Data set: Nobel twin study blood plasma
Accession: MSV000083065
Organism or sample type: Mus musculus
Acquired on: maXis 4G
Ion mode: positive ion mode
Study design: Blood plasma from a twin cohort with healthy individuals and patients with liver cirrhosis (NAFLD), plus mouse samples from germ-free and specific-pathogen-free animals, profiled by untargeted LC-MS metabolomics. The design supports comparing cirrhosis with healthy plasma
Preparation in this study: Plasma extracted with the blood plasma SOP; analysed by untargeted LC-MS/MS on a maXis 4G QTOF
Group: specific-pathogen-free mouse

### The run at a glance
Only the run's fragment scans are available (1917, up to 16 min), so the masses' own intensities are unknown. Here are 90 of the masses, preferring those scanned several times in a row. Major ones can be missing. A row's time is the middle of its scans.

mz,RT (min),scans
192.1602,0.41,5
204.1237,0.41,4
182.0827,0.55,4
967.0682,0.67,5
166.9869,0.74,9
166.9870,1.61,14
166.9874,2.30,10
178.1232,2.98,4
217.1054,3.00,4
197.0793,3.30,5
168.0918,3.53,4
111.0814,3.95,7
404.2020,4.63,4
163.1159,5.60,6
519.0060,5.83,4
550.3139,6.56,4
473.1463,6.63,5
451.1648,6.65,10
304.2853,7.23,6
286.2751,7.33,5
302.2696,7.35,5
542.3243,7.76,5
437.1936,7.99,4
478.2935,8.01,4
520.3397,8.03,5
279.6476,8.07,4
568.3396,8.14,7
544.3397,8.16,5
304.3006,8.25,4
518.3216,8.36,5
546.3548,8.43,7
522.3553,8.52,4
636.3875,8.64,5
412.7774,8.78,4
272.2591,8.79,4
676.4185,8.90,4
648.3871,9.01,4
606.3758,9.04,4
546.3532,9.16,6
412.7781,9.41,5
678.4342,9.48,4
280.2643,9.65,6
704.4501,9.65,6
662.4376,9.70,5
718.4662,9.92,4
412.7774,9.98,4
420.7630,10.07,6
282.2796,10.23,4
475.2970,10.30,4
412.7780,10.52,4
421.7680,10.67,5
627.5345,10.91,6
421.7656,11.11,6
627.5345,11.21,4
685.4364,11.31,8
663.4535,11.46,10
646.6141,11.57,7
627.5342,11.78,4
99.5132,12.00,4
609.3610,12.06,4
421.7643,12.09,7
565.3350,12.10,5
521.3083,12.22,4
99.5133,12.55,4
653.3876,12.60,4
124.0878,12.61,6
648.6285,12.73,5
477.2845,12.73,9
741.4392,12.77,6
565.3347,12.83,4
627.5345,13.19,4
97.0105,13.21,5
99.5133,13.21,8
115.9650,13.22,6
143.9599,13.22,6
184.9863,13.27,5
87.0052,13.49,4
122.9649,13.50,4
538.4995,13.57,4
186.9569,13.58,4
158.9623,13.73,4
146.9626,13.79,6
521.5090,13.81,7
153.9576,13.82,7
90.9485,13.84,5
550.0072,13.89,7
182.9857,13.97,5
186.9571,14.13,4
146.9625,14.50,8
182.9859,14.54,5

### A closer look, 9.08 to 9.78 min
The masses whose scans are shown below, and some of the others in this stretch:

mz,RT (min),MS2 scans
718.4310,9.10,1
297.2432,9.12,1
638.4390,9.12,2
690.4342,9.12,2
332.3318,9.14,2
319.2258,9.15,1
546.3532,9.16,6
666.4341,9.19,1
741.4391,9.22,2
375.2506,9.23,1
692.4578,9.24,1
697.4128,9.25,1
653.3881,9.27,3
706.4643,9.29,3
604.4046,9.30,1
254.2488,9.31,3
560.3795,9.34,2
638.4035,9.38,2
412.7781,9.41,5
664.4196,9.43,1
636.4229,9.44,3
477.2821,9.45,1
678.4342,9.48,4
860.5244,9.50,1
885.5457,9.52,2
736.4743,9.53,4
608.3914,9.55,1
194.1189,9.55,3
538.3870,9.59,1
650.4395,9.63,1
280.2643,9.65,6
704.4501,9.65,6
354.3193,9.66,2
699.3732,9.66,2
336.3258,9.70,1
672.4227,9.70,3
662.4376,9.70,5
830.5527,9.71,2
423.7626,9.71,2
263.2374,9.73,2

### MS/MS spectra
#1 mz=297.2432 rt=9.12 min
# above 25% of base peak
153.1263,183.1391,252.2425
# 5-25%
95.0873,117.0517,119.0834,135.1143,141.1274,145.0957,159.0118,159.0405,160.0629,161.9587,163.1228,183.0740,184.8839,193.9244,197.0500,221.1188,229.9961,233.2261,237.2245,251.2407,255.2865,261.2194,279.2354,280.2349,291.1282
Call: Ion formula C18H33O3+; adduct and structure open.

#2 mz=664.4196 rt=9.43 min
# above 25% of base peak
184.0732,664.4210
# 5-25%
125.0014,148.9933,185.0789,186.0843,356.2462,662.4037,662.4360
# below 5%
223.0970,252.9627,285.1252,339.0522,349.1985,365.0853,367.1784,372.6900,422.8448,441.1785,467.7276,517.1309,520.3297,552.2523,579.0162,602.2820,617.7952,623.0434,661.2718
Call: Best ion formula, uncertain: C33H63NO10P+. Another ion of the same compound would help confirm this.
Peak assignments: 125.0014 C2H6O4P+ | 356.2462 C19H34NO5+ | 664.4210 precursor

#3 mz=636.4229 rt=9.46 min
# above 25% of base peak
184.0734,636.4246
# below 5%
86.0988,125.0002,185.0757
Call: Likely formula C32H62NO9P ([M+H]+, ion C32H63NO9P+).
Peak assignments: 125.0002 C2H6O4P+ | 184.0734 C5H15NO4P+ | 636.4246 precursor

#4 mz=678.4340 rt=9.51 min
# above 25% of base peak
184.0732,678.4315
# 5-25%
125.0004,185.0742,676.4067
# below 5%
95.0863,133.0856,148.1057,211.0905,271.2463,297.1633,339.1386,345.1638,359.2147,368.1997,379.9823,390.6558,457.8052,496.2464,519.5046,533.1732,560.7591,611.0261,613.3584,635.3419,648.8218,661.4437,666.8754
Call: Best ion formula, uncertain: C34H65NO10P+. Class: Glycerophospholipids.
Peak assignments: 125.0004 C2H6O4P+ | 678.4315 precursor

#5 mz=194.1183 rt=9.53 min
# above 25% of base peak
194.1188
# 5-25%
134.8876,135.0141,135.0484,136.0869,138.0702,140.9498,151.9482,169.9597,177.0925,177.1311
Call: Best ion formula, uncertain: C11H16NO2+. A better scan would help confirm this.

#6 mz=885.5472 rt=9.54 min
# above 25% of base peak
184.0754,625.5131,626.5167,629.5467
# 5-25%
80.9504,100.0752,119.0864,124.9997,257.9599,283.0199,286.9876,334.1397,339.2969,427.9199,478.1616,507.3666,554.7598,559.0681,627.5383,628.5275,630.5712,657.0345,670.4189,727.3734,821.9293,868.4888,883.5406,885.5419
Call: By mass alone: 119.0864 C9H11+.

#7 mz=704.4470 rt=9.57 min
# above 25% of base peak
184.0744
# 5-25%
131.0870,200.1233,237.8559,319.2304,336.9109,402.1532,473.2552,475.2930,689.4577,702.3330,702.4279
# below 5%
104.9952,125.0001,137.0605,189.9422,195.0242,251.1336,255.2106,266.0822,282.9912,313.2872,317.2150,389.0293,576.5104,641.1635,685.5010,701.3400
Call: Tentatively the lipid PC 28:3;O2 (C36H66NO10P, [M+H]+). A better scan would help confirm this.
Peak assignments: 125.0001 C2H6O4P+ | 131.0870 C10H11+ | 137.0605 C8H9O2+ | 184.0744 C5H15NO4P+ | 266.0822 C16H12NO3+ | 319.2304 C20H31O3+ | 402.1532 C14H29NO10P+ | 473.2552 C20H42O10P+

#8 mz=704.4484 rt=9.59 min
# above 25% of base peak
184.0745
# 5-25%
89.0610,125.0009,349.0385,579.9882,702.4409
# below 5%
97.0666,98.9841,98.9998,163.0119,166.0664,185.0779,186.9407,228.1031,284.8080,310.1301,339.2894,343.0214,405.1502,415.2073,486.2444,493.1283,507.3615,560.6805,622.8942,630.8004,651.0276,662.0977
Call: Probably PC 28:3;O2, C36H66NO10P, as [M+H]+.
Peak assignments: 125.0009 C2H6O4P+ | 166.0664 C12H8N+ | 184.0745 C5H15NO4P+ | 228.1031 C14H14NO2+

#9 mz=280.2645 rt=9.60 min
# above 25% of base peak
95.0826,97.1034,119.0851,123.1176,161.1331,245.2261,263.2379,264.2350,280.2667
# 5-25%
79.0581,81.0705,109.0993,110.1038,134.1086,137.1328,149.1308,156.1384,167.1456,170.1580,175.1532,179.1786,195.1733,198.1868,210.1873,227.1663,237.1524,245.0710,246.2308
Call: Tentatively the lipid FA 18:2 amide (C18H33NO, [M+H]+).

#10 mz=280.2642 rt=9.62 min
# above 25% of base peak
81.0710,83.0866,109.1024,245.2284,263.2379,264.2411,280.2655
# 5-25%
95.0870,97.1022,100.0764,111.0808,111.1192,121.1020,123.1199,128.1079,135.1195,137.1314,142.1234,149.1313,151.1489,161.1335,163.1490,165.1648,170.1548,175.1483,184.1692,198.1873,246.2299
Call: Tentatively the lipid FA 18:2 amide (C18H33NO, [M+H]+).
Peak assignments: 81.0710 C6H9+ | 83.0866 C6H11+ | 95.0870 C7H11+ | 97.1022 C7H13+ | 100.0764 C5H10NO+ | 109.1024 C8H13+ | 111.0808 C7H11O+ | 121.1020 C9H13+ | 128.1079 C7H14NO+ | 142.1234 C8H16NO+ | 151.1489 C11H19+ | 163.1490 C12H19+ | 165.1648 C12H21+ | 170.1548 C10H20NO+ | 198.1873 C12H24NO+ | 245.2284 C18H29+ | 263.2379 C18H31O+ | 280.2655 precursor

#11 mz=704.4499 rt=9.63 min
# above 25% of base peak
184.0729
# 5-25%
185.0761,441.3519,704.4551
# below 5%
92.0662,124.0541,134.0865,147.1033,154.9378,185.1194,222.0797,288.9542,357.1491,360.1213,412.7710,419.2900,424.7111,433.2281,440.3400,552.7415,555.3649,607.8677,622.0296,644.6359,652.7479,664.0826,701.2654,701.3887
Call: Best ion formula, uncertain: C36H67NO10P+.

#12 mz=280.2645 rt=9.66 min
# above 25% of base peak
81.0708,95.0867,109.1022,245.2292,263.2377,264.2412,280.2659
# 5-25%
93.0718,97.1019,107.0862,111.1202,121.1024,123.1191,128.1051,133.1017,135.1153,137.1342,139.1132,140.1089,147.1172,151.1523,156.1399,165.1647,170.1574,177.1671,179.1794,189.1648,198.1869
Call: Probably FA 18:2 amide, C18H33NO, as [M+H]+.
Peak assignments: 81.0708 C6H9+ | 95.0867 C7H11+ | 97.1019 C7H13+ | 107.0862 C8H11+ | 109.1022 C8H13+ | 121.1024 C9H13+ | 133.1017 C10H13+ | 137.1342 C10H17+ | 139.1132 C9H15O+ | 147.1172 C11H15+ | 156.1399 C9H18NO+ | 165.1647 C12H21+ | 198.1869 C12H24NO+ | 245.2292 C18H29+ | 263.2377 C18H31O+ | 280.2659 precursor

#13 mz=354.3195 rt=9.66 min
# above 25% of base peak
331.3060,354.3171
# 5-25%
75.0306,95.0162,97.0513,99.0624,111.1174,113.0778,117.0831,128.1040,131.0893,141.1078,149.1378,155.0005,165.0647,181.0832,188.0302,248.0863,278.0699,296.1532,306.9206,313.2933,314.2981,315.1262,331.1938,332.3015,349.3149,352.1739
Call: By mass alone: 111.1174 C8H15+, 97.0513 C3H5N4+.

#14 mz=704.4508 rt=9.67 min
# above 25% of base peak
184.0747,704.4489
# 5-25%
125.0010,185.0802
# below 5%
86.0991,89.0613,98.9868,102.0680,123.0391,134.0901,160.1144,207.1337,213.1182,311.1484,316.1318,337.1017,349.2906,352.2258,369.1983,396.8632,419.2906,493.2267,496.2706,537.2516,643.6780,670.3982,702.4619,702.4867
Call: Probably PC 28:3;O2, C36H66NO10P, as [M+H]+.
Peak assignments: 125.0010 C2H6O4P+ | 184.0747 C5H15NO4P+ | 704.4489 precursor

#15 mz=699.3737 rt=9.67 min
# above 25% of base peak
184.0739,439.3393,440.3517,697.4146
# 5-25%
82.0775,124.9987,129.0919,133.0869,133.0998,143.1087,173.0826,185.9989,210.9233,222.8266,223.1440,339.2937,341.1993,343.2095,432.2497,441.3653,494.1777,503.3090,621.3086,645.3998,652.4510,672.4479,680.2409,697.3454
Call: By mass alone: 133.0869 C6H13O3+, 129.0919 C7H13O2+.

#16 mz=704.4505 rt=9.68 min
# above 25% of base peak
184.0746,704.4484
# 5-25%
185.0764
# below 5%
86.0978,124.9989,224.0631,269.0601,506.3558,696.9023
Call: Likely formula C36H66NO10P ([M+H]+, ion C36H67NO10P+).
Peak assignments: 184.0746 C5H15NO4P+ | 704.4484 precursor

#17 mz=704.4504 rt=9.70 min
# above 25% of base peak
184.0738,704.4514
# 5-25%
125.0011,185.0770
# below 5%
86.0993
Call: Probably PS 30:2, C36H66NO10P, as [M+H]+. A better scan would help confirm this.
Peak assignments: 125.0011 C2H6O4P+ | 184.0738 C5H15NO4P+ | 704.4514 precursor

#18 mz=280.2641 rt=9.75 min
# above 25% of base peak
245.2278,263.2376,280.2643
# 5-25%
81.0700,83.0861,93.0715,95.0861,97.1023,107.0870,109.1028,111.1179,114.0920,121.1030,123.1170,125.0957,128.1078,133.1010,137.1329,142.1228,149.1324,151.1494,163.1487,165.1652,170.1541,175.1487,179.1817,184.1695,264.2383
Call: Tentatively the lipid FA 18:2 amide (C18H33NO, [M+H]+).
Peak assignments: 81.0700 C6H9+ | 83.0861 C6H11+ | 95.0861 C7H11+ | 97.1023 C7H13+ | 107.0870 C8H11+ | 109.1028 C8H13+ | 111.1179 C8H15+ | 114.0920 C6H12NO+ | 123.1170 C9H15+ | 128.1078 C7H14NO+ | 137.1329 C10H17+ | 142.1228 C8H16NO+ | 149.1324 C11H17+ | 151.1494 C11H19+ | 163.1487 C12H19+ | 165.1652 C12H21+ | 170.1541 C10H20NO+ | 245.2278 C18H29+ | 263.2376 C18H31O+ | 280.2643 precursor

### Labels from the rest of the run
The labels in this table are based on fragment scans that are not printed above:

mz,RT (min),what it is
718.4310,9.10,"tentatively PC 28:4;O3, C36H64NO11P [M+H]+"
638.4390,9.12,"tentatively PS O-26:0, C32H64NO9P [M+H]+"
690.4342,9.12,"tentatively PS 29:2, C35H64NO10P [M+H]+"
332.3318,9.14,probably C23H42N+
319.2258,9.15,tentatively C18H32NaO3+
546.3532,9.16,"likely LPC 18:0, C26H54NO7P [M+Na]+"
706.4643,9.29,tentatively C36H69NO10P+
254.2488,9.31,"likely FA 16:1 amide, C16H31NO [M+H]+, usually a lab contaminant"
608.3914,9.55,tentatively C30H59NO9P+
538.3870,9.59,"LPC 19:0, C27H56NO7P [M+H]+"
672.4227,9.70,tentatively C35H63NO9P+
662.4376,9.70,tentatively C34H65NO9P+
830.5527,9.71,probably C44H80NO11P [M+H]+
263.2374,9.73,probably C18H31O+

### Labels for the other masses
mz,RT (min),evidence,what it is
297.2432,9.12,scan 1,probably C18H33O3+
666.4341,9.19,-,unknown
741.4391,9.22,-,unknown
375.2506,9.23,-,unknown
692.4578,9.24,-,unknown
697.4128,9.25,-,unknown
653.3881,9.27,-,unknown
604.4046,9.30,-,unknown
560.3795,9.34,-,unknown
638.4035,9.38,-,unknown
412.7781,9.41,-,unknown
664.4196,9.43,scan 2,tentatively C33H63NO10P+
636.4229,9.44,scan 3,probably C32H62NO9P [M+H]+
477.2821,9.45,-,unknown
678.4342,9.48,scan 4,tentatively C34H65NO10P+
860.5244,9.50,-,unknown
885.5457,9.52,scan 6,unknown
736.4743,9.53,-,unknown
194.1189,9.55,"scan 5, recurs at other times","tentatively C11H16NO2+ (perhaps background, or a peak's tail)"
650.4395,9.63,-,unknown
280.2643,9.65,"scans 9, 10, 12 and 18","likely FA 18:2 amide, C18H33NO [M+H]+"
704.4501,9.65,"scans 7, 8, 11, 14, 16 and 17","likely PC 28:3;O2, C36H66NO10P [M+H]+"
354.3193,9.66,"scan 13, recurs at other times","unknown (perhaps background, or a peak's tail)"
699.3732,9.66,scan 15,unknown
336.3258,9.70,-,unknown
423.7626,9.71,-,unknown